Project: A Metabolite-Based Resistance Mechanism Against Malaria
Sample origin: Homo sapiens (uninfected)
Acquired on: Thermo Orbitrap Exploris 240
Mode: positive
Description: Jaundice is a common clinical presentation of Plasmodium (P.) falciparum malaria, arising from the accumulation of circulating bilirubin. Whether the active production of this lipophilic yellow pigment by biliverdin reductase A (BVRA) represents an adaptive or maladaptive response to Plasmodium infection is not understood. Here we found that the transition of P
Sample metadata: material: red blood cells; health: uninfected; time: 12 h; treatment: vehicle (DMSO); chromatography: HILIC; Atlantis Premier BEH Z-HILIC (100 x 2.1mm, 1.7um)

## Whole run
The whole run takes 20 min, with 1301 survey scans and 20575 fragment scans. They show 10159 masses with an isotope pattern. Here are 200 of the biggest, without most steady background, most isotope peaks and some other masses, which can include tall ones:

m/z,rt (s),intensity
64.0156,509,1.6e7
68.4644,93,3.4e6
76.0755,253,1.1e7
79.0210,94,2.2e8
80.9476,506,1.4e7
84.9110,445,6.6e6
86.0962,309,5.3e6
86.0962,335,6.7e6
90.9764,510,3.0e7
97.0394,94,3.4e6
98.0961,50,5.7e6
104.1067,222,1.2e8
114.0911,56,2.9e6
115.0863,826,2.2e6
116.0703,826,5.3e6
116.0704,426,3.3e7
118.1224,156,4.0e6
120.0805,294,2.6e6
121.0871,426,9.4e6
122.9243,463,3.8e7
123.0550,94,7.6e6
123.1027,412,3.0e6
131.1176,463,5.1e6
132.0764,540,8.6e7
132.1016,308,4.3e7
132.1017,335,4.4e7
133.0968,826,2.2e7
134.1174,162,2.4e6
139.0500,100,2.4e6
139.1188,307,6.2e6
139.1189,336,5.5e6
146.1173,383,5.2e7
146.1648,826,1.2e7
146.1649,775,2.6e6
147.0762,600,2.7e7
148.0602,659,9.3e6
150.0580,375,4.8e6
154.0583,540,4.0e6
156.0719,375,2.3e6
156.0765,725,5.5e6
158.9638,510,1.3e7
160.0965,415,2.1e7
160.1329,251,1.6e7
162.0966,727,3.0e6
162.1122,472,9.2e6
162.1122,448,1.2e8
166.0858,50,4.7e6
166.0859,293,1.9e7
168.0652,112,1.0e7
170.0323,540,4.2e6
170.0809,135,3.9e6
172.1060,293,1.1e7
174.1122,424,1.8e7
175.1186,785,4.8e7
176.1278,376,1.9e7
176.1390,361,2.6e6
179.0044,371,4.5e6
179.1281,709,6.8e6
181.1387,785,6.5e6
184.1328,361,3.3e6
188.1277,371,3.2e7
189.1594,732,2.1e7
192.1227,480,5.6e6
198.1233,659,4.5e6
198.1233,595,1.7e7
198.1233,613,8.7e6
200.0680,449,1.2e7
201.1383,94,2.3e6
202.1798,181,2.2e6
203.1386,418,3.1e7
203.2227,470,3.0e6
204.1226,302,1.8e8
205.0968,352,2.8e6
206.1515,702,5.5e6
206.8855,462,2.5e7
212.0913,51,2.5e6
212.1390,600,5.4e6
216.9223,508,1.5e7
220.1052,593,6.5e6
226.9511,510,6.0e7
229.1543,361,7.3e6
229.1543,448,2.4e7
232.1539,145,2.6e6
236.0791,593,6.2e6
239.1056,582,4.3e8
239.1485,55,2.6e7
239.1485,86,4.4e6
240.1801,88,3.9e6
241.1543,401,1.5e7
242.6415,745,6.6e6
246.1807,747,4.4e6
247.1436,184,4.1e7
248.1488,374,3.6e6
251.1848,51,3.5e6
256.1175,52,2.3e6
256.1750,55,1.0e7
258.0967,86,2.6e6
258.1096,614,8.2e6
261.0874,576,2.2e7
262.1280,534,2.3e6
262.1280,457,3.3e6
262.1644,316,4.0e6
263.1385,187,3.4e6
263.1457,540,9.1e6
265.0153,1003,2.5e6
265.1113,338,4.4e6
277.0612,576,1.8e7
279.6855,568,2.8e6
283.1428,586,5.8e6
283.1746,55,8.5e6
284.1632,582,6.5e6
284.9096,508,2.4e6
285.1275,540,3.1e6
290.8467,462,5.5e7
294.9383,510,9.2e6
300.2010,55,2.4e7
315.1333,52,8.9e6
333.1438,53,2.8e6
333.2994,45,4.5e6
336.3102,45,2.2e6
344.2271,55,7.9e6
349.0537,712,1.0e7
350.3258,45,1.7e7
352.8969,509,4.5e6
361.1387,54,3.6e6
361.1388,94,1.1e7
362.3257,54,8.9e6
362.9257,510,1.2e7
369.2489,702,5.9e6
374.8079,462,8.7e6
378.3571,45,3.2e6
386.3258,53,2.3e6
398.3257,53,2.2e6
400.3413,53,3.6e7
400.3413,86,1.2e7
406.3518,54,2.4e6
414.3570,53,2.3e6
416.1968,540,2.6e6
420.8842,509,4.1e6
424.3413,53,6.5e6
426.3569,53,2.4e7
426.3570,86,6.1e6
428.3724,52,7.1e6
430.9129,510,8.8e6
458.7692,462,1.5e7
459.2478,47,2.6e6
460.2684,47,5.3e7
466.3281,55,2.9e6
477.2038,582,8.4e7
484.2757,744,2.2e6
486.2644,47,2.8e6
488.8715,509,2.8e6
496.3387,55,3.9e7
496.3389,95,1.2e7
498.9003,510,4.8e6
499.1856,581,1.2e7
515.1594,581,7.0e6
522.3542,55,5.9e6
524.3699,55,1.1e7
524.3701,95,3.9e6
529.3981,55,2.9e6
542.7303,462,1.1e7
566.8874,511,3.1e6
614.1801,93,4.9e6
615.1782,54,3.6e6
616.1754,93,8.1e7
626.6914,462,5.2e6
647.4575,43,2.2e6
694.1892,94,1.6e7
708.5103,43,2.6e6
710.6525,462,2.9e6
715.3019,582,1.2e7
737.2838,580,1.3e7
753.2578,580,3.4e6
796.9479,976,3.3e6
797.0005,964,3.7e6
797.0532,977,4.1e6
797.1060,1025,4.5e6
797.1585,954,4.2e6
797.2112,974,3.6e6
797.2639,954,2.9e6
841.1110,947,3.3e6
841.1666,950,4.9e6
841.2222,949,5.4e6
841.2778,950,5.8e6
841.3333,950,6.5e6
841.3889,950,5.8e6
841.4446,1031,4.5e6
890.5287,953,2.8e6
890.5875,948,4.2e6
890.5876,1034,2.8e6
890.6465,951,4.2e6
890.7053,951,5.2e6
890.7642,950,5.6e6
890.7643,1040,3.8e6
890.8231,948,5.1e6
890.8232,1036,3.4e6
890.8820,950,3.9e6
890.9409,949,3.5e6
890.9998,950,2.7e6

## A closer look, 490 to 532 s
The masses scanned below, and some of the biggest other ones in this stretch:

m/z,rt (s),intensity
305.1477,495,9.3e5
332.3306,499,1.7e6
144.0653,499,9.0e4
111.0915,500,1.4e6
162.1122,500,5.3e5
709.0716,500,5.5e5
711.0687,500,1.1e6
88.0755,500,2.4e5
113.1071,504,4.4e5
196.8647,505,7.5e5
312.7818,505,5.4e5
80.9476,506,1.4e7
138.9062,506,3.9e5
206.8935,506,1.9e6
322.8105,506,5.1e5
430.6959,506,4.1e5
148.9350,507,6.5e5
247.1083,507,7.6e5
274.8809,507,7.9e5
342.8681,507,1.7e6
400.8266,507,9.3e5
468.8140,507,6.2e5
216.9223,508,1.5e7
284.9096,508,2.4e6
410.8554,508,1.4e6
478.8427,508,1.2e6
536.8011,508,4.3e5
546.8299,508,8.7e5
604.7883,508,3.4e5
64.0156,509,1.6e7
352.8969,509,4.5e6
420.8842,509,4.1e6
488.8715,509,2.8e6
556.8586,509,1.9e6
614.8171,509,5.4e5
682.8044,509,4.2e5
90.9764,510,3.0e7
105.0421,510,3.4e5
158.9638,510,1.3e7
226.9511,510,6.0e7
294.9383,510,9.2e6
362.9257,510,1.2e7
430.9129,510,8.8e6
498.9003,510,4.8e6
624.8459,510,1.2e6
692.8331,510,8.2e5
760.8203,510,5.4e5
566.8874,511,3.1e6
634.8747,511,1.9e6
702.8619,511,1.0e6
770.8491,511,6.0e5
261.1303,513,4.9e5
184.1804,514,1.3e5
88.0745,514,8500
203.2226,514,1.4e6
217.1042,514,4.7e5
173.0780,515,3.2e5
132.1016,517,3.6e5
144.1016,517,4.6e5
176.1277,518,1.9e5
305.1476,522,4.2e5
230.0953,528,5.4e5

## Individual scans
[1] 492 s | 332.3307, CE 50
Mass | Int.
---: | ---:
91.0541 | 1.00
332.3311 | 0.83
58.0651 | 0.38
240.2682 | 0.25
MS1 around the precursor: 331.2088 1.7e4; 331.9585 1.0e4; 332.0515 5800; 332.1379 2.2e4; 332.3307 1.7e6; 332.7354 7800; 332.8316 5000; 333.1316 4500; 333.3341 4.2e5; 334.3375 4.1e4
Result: The ion is C23H42N+. Estimated probability 1.00.
Assigned peaks:
m/z 332.3311 C23H42N+ precursor
m/z 240.2682 C16H34N+
m/z 91.0541 C7H7+
m/z 58.0651 C3H8N+

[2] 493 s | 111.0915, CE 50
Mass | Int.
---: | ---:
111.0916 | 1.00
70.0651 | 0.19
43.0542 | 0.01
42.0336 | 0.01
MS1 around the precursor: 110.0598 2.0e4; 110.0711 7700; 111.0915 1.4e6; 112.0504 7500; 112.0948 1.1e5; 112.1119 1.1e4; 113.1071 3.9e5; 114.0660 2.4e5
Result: The ion is C6H11N2+. Estimated probability 0.99.
Assigned peaks:
m/z 111.0916 C6H11N2+ precursor
m/z 70.0651 C4H8N+
m/z 43.0542 C3H7+
m/z 42.0336 C2H4N+

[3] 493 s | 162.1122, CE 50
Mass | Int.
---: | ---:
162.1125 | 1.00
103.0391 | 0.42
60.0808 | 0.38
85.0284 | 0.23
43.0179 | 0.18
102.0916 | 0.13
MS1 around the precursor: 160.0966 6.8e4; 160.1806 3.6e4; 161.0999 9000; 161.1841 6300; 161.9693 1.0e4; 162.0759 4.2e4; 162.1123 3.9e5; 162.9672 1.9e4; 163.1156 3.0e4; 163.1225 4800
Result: The ion is C7H16NO3+. Estimated probability 1.00.
Assigned peaks:
m/z 162.1125 C7H16NO3+ precursor
m/z 103.0391 C4H7O3+
m/z 102.0916 C5H12NO+
m/z 85.0284 C4H5O2+
m/z 60.0808 C3H10N+
m/z 43.0179 C2H3O+

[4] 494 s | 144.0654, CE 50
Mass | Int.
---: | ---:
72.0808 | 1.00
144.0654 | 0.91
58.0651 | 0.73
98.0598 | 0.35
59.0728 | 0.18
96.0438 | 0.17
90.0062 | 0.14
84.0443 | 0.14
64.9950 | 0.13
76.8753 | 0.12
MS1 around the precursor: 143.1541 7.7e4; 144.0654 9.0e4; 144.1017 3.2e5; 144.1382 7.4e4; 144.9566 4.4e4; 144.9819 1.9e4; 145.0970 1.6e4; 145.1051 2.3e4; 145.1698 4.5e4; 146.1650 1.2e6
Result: The ion is C6H10NO3+. Estimated probability 0.97.
Assigned peaks:
m/z 144.0654 C6H10NO3+ precursor
m/z 98.0598 C5H8NO+
m/z 96.0438 C5H6NO+
m/z 84.0443 C4H6NO+
m/z 72.0808 C4H10N+
m/z 58.0651 C3H8N+

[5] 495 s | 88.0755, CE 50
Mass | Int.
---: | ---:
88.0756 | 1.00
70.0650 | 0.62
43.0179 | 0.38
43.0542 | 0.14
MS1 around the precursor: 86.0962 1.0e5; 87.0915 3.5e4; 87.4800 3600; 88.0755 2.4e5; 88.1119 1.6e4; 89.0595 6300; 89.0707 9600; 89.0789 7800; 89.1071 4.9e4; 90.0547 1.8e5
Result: C4H10NO+; most likely C4H9NO as [M+H]+. No structure assigned. Estimated probability 0.93.
Assigned peaks:
m/z 88.0756 C4H10NO+ precursor
m/z 70.0650 C4H8N+
m/z 43.0542 C3H7+
m/z 43.0179 C2H3O+

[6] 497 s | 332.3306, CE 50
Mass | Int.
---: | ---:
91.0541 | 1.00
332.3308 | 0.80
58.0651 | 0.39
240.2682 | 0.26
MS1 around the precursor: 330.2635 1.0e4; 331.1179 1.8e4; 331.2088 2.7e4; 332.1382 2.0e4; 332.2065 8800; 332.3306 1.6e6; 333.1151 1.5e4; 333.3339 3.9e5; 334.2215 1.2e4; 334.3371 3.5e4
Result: The ion is C23H42N+. Estimated probability 1.00.
Assigned peaks:
m/z 332.3308 C23H42N+ precursor
m/z 240.2682 C16H34N+
m/z 91.0541 C7H7+
m/z 58.0651 C3H8N+

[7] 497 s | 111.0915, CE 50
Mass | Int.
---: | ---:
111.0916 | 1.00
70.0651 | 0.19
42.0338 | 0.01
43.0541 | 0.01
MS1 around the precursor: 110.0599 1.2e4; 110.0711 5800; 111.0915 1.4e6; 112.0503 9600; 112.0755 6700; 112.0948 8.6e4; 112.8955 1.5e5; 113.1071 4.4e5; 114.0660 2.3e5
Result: The ion is C6H11N2+. Estimated probability 0.99.
Assigned peaks:
m/z 111.0916 C6H11N2+ precursor
m/z 70.0651 C4H8N+
m/z 43.0541 C3H7+
m/z 42.0338 C2H4N+

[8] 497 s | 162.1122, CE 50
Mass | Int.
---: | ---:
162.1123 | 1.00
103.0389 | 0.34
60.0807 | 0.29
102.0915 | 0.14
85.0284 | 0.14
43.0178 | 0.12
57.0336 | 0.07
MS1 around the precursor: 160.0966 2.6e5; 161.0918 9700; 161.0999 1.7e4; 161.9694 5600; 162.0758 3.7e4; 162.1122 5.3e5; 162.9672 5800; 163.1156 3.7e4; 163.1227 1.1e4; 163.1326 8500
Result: The ion is C7H16NO3+. Estimated probability 1.00.
Assigned peaks:
m/z 162.1123 C7H16NO3+ precursor
m/z 103.0389 C4H7O3+
m/z 102.0915 C5H12NO+
m/z 85.0284 C4H5O2+
m/z 60.0807 C3H10N+
m/z 57.0336 C3H5O+
m/z 43.0178 C2H3O+

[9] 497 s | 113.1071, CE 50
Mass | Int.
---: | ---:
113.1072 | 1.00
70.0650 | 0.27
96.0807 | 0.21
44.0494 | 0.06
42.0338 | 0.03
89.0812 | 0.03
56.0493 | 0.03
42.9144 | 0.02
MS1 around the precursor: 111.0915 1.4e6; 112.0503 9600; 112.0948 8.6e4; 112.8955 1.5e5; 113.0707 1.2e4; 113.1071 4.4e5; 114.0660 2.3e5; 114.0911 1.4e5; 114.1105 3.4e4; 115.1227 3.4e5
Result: The ion is C6H13N2+. Estimated probability 1.00.
Assigned peaks:
m/z 113.1072 C6H13N2+ precursor
m/z 96.0807 C6H10N+
m/z 70.0650 C4H8N+
m/z 56.0493 C3H6N+
m/z 44.0494 C2H6N+
m/z 42.0338 C2H4N+

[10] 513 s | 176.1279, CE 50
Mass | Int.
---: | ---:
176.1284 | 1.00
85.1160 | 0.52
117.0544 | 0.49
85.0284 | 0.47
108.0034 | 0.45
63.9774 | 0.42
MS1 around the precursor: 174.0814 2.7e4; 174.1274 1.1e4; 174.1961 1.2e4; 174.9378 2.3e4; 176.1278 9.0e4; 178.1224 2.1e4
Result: The ion is C8H18NO3+.

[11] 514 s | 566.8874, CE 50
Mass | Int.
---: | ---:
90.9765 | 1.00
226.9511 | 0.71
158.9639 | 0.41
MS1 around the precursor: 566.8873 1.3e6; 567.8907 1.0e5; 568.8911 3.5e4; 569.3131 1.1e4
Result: Reads as salt cluster ion. Estimated probability 0.80.

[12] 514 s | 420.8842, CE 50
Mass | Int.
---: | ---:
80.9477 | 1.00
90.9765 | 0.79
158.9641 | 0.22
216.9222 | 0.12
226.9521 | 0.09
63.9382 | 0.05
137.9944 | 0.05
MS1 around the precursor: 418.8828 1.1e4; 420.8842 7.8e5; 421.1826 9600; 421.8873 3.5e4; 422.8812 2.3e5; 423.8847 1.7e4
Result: Reads as inorganic or metal-containing ion. Estimated probability 0.80.

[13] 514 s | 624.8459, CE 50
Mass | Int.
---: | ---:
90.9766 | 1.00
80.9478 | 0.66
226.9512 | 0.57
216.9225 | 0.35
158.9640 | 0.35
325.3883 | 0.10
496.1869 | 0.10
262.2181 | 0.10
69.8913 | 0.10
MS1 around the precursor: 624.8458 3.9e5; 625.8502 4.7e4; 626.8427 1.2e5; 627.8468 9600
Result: Reads as inorganic or metal-containing ion. Estimated probability 0.80.

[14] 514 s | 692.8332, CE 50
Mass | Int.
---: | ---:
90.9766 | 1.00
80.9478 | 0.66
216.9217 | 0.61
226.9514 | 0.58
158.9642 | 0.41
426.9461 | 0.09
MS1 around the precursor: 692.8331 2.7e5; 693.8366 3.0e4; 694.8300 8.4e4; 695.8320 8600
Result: Reads as inorganic or metal-containing ion. Estimated probability 0.80.

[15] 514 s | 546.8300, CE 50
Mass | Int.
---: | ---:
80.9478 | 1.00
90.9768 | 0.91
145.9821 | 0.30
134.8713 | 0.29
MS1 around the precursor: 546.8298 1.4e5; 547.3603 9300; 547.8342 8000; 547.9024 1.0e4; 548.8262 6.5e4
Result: Reads as inorganic or metal-containing ion. Estimated probability 0.65.

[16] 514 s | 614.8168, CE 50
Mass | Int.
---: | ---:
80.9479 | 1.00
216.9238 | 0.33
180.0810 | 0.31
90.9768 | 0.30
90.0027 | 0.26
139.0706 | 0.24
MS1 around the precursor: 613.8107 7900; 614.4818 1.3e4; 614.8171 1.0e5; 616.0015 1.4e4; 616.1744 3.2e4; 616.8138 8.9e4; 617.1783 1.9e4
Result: Reads as inorganic or metal-containing ion. Estimated probability 0.80.

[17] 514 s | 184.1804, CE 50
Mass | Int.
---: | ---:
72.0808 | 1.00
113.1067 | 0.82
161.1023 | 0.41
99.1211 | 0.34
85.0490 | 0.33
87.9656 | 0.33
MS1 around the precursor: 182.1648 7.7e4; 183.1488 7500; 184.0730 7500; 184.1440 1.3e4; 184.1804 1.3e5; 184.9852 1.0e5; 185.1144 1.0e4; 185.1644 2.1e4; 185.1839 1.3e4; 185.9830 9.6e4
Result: Tentative composition C10H22N3+. Estimated probability 0.87.
Assigned peaks:
m/z 113.1067 C6H13N2+
m/z 72.0808 C4H10N+

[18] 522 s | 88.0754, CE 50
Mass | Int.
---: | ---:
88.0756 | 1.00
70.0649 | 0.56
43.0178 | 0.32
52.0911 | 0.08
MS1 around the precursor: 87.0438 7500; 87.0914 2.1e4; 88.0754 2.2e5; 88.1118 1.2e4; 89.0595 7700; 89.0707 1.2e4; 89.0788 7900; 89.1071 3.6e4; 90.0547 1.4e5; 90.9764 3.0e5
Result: C4H10NO+; most likely C4H9NO as [M+H]+. No structure assigned. Estimated probability 0.88.
Candidates for C4H9NO [M+H]+, with the chance of each:
Dimethylacetamide, CC(=O)N(C)C 12%
3-aminobutan-2-one, CC(=O)C(C)N 7%
pyrrolidin-3-ol, OC1CCNC1 4%
2-(1-Aziridinyl)ethanol, OCCN1CC1 3%
none of these 74%
Assigned peaks:
m/z 88.0756 C4H10NO+ precursor
m/z 70.0649 C4H8N+
m/z 43.0178 C2H3O+

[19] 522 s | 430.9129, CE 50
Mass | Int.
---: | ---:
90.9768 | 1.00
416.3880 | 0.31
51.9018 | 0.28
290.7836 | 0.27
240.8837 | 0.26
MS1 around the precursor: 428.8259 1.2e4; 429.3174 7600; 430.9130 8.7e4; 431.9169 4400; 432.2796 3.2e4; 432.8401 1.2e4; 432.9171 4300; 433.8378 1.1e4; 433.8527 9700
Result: Reads as salt cluster ion. Estimated probability 0.65.

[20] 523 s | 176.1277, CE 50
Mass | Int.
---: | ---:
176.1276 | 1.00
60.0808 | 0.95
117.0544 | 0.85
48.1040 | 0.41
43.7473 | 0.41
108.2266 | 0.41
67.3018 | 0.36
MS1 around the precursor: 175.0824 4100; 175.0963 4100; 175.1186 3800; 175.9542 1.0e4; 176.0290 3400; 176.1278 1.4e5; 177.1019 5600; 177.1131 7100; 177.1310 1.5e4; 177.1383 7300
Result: The ion is C8H18NO3+. Estimated probability 1.00.
Candidates for C8H18NO3 [M]+, with the chance of each:
CC(=O)OC(CO)C[N+](C)(C)C (in silico) 10%
(3-acetyloxy-2-hydroxypropyl)-trimethylazanium, CC(=O)OCC(O)C[N+](C)(C)C 7%
none of these 83%
Assigned peaks:
m/z 176.1276 C8H18NO3+ precursor
m/z 117.0544 C5H9O3+
m/z 60.0808 C3H10N+

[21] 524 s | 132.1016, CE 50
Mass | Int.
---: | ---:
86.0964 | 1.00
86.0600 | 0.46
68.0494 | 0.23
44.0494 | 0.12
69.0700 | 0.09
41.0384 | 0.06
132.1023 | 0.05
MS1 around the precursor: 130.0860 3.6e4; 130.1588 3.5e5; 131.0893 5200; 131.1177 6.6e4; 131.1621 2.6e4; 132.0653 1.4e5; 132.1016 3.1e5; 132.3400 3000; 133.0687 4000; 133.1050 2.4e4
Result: Likely Leucine, CC(C)CC(N)C(=O)O or a close isomer (C6H13NO2, [M+H]+). Estimated probability 0.81.
Assigned peaks:
m/z 132.1023 C6H14NO2+ precursor
m/z 86.0964 C5H12N+
m/z 86.0600 C4H8NO+
m/z 69.0700 C5H9+
m/z 68.0494 C4H6N+
m/z 44.0494 C2H6N+
m/z 41.0384 C3H5+

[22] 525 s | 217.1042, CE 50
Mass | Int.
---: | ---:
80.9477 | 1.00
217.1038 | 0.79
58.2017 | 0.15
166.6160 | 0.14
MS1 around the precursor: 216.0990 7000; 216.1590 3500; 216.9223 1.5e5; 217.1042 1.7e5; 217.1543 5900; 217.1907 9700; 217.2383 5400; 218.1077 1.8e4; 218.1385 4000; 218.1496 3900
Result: Reads as inorganic or metal-containing ion. This scan alone may not settle the call. Estimated probability 0.78. The spectrum may be mixed.

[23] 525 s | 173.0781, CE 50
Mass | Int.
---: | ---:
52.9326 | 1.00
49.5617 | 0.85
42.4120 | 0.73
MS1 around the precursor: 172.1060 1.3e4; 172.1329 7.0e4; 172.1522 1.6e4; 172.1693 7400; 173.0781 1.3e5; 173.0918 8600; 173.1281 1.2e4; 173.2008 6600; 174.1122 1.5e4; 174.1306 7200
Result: The ion is C6H14NaO4+. This ion alone may not settle the call. Much of the strong signal is not assigned to this ion.

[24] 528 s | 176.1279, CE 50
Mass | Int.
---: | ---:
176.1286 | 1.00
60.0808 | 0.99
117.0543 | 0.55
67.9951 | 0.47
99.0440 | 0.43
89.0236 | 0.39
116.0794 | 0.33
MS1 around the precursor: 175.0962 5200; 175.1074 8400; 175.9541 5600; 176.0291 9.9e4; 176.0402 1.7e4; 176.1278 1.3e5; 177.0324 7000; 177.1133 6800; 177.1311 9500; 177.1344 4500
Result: C8H18NO3+; most likely C8H18NO3 as [M]+. No structure assigned. Estimated probability 0.77. The spectrum may be mixed.
Candidates for C8H18NO3 [M]+, with the chance of each:
(4-carboxy-3-hydroxybutyl)-trimethylazanium, C[N+](C)(C)CCC(O)CC(=O)O 45%
none of these 55%
Assigned peaks:
m/z 176.1286 C8H18NO3+ precursor
m/z 117.0543 C5H9O3+
m/z 99.0440 C5H7O2+
m/z 89.0236 C3H5O3+
m/z 60.0808 C3H10N+

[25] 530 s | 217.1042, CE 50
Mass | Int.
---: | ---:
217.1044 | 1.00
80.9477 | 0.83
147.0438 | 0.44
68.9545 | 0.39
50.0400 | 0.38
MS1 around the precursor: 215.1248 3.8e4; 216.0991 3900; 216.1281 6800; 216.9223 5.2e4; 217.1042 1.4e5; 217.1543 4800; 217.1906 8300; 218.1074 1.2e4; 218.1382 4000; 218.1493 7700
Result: Reads as inorganic or metal-containing ion. This scan alone may not settle the call. Estimated probability 0.78.

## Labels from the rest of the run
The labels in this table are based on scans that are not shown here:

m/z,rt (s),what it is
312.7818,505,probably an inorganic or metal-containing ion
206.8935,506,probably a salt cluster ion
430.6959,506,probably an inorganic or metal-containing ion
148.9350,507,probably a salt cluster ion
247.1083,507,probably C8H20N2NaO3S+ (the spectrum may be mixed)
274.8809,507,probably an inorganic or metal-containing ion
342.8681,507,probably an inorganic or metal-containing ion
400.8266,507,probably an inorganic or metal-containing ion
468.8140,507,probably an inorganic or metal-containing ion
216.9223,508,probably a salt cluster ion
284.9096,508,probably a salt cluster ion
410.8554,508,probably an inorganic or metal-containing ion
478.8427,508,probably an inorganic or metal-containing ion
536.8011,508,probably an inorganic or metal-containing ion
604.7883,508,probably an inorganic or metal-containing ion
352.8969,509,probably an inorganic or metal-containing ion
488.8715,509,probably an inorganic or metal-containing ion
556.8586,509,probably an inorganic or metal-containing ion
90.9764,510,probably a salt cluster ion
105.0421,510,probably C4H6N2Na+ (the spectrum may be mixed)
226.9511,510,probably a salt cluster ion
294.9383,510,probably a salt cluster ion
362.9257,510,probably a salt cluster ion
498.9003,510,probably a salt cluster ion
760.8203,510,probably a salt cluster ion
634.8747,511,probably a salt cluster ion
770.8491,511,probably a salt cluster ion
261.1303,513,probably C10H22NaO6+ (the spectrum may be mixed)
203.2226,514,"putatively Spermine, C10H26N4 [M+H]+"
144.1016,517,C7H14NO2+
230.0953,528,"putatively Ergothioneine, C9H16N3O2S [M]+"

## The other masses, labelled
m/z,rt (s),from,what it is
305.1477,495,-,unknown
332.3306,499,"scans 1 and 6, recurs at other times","C23H42N+ (perhaps background, or a peak's tail)"
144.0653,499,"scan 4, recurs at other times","C6H10NO3+ (perhaps background, or a peak's tail)"
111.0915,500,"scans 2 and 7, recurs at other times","C6H11N2+ (perhaps background, or a peak's tail)"
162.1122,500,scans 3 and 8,C7H16NO3+
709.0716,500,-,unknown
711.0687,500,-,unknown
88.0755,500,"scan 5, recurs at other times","probably C4H9NO [M+H]+ (perhaps background, or a peak's tail)"
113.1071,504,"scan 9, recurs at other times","C6H13N2+ (perhaps background, or a peak's tail)"
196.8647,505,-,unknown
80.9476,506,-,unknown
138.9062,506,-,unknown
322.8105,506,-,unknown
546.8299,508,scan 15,probably an inorganic or metal-containing ion
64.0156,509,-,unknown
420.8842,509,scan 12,probably an inorganic or metal-containing ion
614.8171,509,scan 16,probably an inorganic or metal-containing ion
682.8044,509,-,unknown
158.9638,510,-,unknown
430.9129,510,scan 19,probably a salt cluster ion
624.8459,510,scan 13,probably an inorganic or metal-containing ion
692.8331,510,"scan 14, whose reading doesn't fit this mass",unknown
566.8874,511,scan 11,probably a salt cluster ion
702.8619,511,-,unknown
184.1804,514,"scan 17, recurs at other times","tentatively C10H22N3+ (perhaps background, or a peak's tail)"
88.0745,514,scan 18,probably C4H9NO [M+H]+
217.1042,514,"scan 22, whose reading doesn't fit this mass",unknown
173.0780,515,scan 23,probably C6H14NaO4+ (the spectrum may be mixed)
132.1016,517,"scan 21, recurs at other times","likely Leucine or an isomer, C6H13NO2 [M+H]+ (perhaps background, or a peak's tail)"
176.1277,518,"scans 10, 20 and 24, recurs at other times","probably C8H18NO3 [M]+ (the spectrum may be mixed) (perhaps background, or a peak's tail)"
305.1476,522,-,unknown